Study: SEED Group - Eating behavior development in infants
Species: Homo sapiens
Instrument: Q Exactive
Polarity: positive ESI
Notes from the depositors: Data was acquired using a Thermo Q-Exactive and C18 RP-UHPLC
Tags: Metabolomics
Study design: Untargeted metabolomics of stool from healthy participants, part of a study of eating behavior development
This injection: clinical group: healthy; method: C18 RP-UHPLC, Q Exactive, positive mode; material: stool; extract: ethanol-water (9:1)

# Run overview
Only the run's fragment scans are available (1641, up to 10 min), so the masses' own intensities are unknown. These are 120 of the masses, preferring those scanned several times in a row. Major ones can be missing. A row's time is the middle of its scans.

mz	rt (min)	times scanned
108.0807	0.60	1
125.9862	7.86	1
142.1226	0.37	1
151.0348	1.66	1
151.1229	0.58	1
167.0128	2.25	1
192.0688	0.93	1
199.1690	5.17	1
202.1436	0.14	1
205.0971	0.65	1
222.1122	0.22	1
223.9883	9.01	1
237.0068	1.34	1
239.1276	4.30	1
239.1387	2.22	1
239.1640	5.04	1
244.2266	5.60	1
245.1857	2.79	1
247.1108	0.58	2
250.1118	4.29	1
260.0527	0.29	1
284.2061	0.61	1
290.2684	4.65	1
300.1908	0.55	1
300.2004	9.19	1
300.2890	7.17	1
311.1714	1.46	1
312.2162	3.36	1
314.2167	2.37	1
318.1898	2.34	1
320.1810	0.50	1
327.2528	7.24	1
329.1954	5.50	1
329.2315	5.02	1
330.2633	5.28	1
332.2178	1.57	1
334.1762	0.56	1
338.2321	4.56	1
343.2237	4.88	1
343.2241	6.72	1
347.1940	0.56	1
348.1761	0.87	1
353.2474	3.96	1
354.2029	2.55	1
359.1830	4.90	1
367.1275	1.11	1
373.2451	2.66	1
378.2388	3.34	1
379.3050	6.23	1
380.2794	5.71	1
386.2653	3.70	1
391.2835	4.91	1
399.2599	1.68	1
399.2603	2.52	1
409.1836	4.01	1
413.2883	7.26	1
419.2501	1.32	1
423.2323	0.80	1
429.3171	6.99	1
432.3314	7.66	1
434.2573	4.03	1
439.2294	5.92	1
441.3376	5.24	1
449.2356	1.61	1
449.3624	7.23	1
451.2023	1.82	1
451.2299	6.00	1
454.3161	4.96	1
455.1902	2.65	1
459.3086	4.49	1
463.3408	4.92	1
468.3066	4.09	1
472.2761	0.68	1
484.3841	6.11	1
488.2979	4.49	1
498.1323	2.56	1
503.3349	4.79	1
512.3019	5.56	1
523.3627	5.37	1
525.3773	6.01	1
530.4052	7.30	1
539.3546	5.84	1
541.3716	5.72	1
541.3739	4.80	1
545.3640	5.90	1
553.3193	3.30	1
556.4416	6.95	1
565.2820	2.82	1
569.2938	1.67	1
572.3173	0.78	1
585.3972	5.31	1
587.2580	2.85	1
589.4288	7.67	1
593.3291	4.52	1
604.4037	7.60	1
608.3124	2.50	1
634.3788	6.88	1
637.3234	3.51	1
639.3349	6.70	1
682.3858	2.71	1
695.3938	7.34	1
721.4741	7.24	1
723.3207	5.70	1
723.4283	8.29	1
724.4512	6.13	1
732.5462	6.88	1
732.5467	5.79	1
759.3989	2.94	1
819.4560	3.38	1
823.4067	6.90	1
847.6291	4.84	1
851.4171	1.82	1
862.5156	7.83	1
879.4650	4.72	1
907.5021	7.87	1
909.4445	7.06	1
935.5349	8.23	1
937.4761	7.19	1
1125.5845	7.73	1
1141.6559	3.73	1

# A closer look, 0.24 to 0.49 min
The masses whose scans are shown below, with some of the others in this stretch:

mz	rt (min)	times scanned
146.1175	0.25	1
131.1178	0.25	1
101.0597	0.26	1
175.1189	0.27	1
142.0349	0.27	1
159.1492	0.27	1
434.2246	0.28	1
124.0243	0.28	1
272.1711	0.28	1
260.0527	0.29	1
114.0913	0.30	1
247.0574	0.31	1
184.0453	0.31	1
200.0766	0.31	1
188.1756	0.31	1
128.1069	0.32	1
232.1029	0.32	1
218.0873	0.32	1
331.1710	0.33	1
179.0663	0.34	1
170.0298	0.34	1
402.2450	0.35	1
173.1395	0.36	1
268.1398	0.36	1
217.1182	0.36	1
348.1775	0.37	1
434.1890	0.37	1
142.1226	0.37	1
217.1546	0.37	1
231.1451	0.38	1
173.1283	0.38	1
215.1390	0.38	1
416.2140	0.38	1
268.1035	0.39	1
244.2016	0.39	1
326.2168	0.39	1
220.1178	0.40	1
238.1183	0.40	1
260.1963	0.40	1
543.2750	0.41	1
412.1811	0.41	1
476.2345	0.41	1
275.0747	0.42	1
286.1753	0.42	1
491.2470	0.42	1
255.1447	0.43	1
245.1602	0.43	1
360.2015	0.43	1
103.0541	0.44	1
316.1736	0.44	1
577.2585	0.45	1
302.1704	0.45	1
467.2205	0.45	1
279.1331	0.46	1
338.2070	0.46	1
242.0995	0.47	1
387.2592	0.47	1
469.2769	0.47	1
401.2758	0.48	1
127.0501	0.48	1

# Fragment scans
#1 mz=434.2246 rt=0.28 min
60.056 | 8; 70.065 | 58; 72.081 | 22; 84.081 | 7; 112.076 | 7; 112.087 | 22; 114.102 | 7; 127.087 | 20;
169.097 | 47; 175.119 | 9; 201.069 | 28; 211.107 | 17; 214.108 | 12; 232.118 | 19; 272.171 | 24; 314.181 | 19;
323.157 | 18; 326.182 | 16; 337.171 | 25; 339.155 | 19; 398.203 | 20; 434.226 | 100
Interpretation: Assigned ions: 337.171 C12H25N4O7+, 169.097 C8H13N2O2+, 70.065 C4H8N+. C17H32N5O8+; most likely C17H31N5O8 as [M+H]+. No structure assigned. Class: Carboxylic acids and derivatives.

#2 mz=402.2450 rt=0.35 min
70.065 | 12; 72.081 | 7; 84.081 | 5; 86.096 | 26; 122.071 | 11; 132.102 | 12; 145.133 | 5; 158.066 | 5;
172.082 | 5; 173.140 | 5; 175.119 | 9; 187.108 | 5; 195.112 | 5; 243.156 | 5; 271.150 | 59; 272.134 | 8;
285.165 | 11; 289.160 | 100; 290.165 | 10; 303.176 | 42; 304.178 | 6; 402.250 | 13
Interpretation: The ion is C16H32N7O5+. A better scan would help confirm this.

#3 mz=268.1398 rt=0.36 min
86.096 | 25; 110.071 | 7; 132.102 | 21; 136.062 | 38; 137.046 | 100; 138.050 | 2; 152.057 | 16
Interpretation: Assigned product ions: 137.046 C5H5N4O+, 136.062 C5H6N5+, 86.096 C5H12N+. C11H18N5O3+; most likely C11H17N5O3 as [M+H]+. No structure assigned. Class: Carboxylic acids and derivatives.

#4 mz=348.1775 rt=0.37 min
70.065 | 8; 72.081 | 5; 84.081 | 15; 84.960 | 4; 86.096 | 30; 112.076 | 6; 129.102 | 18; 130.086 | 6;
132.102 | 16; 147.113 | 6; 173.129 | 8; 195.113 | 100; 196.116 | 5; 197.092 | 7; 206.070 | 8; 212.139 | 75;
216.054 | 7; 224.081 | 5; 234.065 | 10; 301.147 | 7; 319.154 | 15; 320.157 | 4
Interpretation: C14H26N3O7+; most likely C14H25N3O7 as [M+H]+. No structure assigned. A better scan would help confirm this.
Chance of each structure for C14H25N3O7 [M+H]+:
Leu-Ser-Glu, CC(C)CC(N)C(=O)NC(CO)C(=O)NC(CCC(=O)O)C(=O)O 10%
other 90%

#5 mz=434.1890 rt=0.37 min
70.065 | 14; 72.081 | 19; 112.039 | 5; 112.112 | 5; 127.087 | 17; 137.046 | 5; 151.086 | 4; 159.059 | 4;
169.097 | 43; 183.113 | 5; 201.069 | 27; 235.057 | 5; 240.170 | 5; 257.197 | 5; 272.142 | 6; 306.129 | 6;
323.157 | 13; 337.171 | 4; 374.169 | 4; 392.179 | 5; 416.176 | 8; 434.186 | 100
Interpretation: Neutral losses: C2H2O to 392.179. Fragment formulas: 169.097 C8H13N2O2+, 127.087 C6H11N2O+, 72.081 C4H10N+. C17H32N5O4S2+; most likely C17H31N5O4S2 as [M+H]+. No structure assigned. Class: Carboxylic acids and derivatives.

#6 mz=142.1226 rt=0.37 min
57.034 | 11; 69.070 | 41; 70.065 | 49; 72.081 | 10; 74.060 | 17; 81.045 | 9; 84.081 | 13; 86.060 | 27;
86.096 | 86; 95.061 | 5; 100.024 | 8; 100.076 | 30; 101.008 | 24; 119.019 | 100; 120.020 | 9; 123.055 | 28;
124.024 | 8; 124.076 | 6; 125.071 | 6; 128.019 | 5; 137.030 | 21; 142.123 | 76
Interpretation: Neutral losses: C3H6 to 100.076, C4H8 to 86.060, C5H8 to 74.060. Peaks explained: 86.096 C5H12N+, 70.065 C4H8N+. C8H16NO+; most likely C8H15NO as [M+H]+. No structure assigned.

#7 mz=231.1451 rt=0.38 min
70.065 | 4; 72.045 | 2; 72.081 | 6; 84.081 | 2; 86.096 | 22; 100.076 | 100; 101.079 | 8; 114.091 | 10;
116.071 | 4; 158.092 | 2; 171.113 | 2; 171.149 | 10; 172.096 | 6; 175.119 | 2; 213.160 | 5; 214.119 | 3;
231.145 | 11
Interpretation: Assigned ions: 114.091 C6H12NO+, 100.076 C5H10NO+, 86.096 C5H12N+. C9H19N4O3+; most likely C9H18N4O3 as [M+H]+. No structure assigned.

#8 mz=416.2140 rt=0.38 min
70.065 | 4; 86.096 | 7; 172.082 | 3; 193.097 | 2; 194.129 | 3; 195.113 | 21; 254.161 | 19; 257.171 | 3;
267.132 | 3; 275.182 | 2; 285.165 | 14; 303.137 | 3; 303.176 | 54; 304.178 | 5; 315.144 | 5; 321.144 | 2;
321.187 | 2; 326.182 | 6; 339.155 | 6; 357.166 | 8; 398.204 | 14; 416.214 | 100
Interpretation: Neutral losses: H2O to 398.204, C6H10O5 to 254.161. Small ions: 86.096 C5H12N+, 70.065 C4H8N+.

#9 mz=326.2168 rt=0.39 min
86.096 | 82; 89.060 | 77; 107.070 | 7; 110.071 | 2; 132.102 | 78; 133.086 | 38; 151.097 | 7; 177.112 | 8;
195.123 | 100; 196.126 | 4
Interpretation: Tentative composition C14H32NO7+. Another ion of the same compound would help confirm this.

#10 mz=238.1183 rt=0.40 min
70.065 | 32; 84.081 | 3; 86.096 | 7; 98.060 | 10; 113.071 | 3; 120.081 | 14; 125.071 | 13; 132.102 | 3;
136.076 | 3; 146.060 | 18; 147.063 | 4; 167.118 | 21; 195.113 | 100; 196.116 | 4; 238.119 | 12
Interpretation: Fragments: 195.113 C10H15N2O2+, 167.118 C9H15N2O+, 146.060 C9H8NO+, 125.071 C6H9N2O+, 120.081 C8H10N+, 70.065 C4H8N+. The ion is C11H16N3O3+.

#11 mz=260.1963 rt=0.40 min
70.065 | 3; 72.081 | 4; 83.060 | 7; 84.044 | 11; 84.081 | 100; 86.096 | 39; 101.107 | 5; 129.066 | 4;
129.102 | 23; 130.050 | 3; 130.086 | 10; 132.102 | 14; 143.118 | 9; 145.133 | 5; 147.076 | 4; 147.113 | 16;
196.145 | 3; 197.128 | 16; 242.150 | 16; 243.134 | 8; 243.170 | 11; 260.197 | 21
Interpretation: Peaks explained: 197.128 C10H17N2O2+, 129.102 C6H13N2O+, 86.096 C5H12N+, 84.081 C5H10N+. C12H26N3O3+; most likely C12H25N3O3 as [M+H]+. No structure assigned. Class: Carboxylic acids and derivatives.
Chance of each structure for C12H25N3O3 [M+H]+:
leucyllysine, CC(C)CC(N)C(=O)NC(CCCCN)C(=O)O 13%
isoleucyl-lysine, CCC(C)C(N)C(=O)NC(CCCCN)C(=O)O 4%
other 83%

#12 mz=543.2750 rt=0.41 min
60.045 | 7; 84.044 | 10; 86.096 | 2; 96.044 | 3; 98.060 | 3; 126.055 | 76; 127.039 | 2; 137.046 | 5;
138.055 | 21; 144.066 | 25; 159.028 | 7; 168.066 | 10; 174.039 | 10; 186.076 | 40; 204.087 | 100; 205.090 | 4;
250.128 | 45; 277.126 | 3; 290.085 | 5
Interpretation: Peaks explained: 250.128 C10H20NO6+, 204.087 C8H14NO5+, 186.076 C8H12NO4+, 126.055 C6H8NO2+. Tentative composition C22H43N2O13+.

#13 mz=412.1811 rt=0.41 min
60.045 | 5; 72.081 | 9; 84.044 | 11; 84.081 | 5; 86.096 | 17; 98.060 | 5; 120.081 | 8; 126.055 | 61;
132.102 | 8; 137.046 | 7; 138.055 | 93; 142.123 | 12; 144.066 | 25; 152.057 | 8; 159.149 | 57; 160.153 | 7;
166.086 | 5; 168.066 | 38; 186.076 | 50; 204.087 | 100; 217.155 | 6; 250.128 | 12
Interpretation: C16H30NO11+; most likely C16H29NO11 as [M+H]+. No structure assigned. Class: Organooxygen compounds.
Chance of each structure for C16H29NO11 [M+H]+:
CCOC1OC(CO)C(O)C(OC2OC(CO)C(O)C(O)C2O)C1NC(C)=O (in silico) 19%
other 81%

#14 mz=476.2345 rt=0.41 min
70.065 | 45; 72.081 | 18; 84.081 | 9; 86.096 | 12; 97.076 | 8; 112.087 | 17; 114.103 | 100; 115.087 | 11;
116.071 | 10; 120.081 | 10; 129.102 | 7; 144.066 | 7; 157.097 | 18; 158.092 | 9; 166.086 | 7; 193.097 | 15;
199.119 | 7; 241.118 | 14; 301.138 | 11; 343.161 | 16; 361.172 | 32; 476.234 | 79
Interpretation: Tentative composition C18H38NO13+. A better scan would help confirm this.

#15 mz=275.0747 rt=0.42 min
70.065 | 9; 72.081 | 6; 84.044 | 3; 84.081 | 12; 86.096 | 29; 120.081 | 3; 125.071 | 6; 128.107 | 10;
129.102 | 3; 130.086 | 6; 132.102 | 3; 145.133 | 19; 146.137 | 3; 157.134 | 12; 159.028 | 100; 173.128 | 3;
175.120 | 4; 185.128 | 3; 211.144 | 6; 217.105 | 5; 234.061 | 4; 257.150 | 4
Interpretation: [M+Na]+ of C10H12N4O4; best candidate, uncertain: Deoxyinosine, O=c1[nH]cnc2c1ncn2C1CC(O)C(CO)O1. Class: Purine nucleosides. A better scan would help confirm this.
Chance of each structure for C10H12N4O4 [M+Na]+:
Deoxyinosine, O=c1[nH]cnc2c1ncn2C1CC(O)C(CO)O1 69%
other 31%

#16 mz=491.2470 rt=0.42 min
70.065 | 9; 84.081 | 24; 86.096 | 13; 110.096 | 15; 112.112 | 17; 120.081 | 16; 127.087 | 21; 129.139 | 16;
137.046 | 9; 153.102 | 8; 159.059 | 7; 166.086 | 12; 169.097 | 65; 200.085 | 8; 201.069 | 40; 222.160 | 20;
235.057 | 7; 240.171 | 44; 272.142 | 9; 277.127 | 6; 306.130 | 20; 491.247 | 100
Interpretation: Small ions: 169.097 C8H13N2O2+, 127.087 C6H11N2O+, 120.081 C8H10N+, 112.112 C7H14N+, 84.081 C5H10N+. Possible markers: 120.081 (phenylalanine immonium), 84.081 (lysine or pipecolate immonium). Formula candidates: C28H35N4O2S+, score 0.08.

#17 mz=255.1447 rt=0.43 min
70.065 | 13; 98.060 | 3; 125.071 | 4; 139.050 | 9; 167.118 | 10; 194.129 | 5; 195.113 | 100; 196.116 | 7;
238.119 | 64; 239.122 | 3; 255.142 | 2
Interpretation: Fragments: 238.119 C11H16N3O3+, 195.113 C10H15N2O2+, 167.118 C9H15N2O+, 70.065 C4H8N+. C11H19N4O3+; most likely C11H18N4O3 as [M+H]+. No structure assigned.
Chance of each structure for C11H18N4O3 [M+H]+:
NC(=O)NCCCC1NC(=O)C2CCCN2C1=O (in silico) 20%
other 80%

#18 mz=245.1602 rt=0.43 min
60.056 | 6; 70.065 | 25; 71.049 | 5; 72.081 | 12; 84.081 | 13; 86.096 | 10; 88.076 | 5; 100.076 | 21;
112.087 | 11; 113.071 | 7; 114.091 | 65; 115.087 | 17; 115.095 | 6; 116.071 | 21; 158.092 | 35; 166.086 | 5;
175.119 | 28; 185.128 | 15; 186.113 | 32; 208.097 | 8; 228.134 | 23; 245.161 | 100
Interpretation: Neutral losses: NH3 to 228.134. Fragments: 186.113 C9H16NO3+, 175.119 C6H15N4O2+, 158.092 C6H12N3O2+, 114.091 C6H12NO+. [M+H]+ of C10H20N4O3; a weak lead is C4:0 N-Acyl Arginine, CCCC(=O)NC(CCCNC(=N)N)C(=O)O or something close to it. This structure is predicted, not taken from a compound database. Class: Carboxylic acids and derivatives.

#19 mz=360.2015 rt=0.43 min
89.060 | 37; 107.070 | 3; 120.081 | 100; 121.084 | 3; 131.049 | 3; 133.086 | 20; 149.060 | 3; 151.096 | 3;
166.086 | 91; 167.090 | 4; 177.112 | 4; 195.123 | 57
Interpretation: Formula candidates: C17H30NO7+, score 0.89. If C17H30NO7+: fragment formulas: 195.123 C8H19O5+, 177.112 C8H17O4+, 166.086 C9H12NO2+, 133.086 C6H13O3+, 89.060 C4H9O2+.

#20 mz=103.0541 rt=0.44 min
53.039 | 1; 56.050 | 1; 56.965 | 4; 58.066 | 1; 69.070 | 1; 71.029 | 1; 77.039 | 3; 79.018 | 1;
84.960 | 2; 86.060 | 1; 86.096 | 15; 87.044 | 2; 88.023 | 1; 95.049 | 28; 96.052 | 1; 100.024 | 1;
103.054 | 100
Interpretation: Small ions: 77.039 C6H5+.

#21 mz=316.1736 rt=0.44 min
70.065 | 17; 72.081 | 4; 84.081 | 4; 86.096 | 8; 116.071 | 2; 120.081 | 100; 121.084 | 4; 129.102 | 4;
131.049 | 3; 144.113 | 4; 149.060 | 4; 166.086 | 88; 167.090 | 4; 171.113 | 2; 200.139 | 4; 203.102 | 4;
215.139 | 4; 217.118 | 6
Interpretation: Small ions: 120.081 C8H10N+, 86.096 C5H12N+, 70.065 C4H8N+. Possible markers: 120.081 (phenylalanine immonium), 70.065 (proline immonium). Formula candidates: C15H26NO6+, score 0.12.

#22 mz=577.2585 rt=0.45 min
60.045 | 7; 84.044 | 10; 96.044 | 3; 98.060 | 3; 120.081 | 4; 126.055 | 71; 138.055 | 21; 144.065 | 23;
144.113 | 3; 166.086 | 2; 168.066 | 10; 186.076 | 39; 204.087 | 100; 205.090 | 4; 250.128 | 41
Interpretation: Small ions: 168.066 C8H10NO3+, 144.065 C6H10NO3+, 138.055 C7H8NO2+, 126.055 C6H8NO2+, 84.044 C4H6NO+.

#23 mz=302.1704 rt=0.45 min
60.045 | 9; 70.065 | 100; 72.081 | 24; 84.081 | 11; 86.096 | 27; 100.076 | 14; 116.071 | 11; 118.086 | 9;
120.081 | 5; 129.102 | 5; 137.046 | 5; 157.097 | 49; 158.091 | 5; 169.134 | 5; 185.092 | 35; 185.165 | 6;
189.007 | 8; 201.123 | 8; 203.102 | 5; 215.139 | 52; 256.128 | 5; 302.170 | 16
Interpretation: Assigned ions: 215.139 C10H19N2O3+, 185.092 C8H13N2O3+, 157.097 C7H13N2O2+, 86.096 C5H12N+, 72.081 C4H10N+, 70.065 C4H8N+. [M+H]+ of C13H23N3O5; a weak lead is Ser-Pro-Val, CC(C)C(NC(=O)C1CCCN1C(=O)C(N)CO)C(=O)O or something close to it. Class: Carboxylic acids and derivatives.

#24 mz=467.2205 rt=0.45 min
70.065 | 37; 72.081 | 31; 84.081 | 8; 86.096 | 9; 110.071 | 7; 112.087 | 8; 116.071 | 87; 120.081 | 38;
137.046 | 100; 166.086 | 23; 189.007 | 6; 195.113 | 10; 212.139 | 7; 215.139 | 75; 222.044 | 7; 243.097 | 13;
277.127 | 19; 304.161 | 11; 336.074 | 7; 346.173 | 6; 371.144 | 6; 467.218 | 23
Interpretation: Small ions: 137.046 C5H5N4O+, 120.081 C8H10N+, 116.071 C5H10NO2+, 72.081 C4H10N+, 70.065 C4H8N+. Possible markers: 120.081 (phenylalanine immonium), 70.065 (proline immonium).

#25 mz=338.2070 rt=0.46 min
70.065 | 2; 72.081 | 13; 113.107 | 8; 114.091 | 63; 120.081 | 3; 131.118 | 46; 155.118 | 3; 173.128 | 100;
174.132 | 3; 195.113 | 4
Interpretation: Formula candidates: C17H28N3O4+, score 0.61. Top candidate: [M+H]+ of C17H27N3O4. If C17H28N3O4+: assigned ions: 173.128 C8H17N2O2+, 114.091 C6H12NO+.

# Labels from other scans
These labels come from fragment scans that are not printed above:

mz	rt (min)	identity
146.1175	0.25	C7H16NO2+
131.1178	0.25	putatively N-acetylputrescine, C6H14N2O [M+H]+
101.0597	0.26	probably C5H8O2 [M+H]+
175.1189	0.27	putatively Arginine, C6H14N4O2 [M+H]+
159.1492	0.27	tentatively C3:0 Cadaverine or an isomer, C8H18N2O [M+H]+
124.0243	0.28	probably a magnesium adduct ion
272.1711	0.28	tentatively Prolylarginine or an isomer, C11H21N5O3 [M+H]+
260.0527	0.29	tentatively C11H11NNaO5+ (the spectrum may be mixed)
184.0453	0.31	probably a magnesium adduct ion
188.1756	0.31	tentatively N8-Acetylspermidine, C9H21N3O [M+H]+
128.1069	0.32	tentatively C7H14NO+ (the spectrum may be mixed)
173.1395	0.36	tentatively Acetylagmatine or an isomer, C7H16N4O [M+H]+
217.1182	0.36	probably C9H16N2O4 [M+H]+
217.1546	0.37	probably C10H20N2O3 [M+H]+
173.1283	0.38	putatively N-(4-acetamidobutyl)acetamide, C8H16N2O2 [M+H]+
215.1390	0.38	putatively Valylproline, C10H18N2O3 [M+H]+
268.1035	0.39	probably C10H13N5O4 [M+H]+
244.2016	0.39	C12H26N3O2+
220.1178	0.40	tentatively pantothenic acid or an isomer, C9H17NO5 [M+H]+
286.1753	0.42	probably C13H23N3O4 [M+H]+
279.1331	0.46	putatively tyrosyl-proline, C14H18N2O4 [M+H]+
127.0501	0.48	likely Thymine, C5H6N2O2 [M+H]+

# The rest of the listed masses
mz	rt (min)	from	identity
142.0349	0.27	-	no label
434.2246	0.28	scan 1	probably C17H31N5O8 [M+H]+
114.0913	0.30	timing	probably [M+H-NH3]+ of the molecule that gives 131.1178 (putatively N-acetylputrescine)
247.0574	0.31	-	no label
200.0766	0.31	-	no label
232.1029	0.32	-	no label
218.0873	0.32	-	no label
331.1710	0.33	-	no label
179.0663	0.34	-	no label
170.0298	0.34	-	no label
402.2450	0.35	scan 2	probably C16H32N7O5+
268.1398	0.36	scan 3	probably C11H17N5O3 [M+H]+
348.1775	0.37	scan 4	probably C14H25N3O7 [M+H]+
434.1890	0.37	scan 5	probably C17H31N5O4S2 [M+H]+
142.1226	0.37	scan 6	probably C8H15NO [M+H]+
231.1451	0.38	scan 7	probably C9H18N4O3 [M+H]+
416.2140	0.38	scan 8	no label
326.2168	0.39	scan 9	tentatively C14H32NO7+
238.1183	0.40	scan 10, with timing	probably [M+H-NH3]+ of the molecule that gives 255.1447 (C11H18N4O3)
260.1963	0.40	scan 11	probably C12H25N3O3 [M+H]+
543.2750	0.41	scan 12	tentatively C22H43N2O13+
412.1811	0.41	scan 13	probably C16H29NO11 [M+H]+
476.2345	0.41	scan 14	tentatively C18H38NO13+
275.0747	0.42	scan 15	tentatively Deoxyinosine, C10H12N4O4 [M+Na]+
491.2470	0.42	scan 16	no label
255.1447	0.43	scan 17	probably C11H18N4O3 [M+H]+
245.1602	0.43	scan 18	tentatively C4:0 N-Acyl Arginine or an isomer, C10H20N4O3 [M+H]+
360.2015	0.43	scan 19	no label
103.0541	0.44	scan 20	no label
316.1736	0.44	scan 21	no label
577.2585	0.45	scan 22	no label
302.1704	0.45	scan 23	tentatively Ser-Pro-Val or an isomer, C13H23N3O5 [M+H]+
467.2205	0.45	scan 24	no label
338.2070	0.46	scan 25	no label
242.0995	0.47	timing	probably [M+Na]+ of the molecule that gives 220.1178 (tentatively pantothenic acid or an isomer)
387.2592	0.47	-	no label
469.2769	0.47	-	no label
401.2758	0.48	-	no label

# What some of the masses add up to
- At 0.25 min, 2 masses probably come from one molecule, putatively N-acetylputrescine (C6H14N2O): 131.1178 [M+H]+ and 114.0913 [M+H-NH3]+.
- At 0.40 min, 2 masses probably come from one molecule, tentatively pantothenic acid or an isomer (C9H17NO5): 220.1178 [M+H]+ and 242.0995 [M+Na]+.
- At 0.43 min, 2 masses probably come from one molecule, C11H18N4O3: 255.1447 [M+H]+ and 238.1183 [M+H-NH3]+.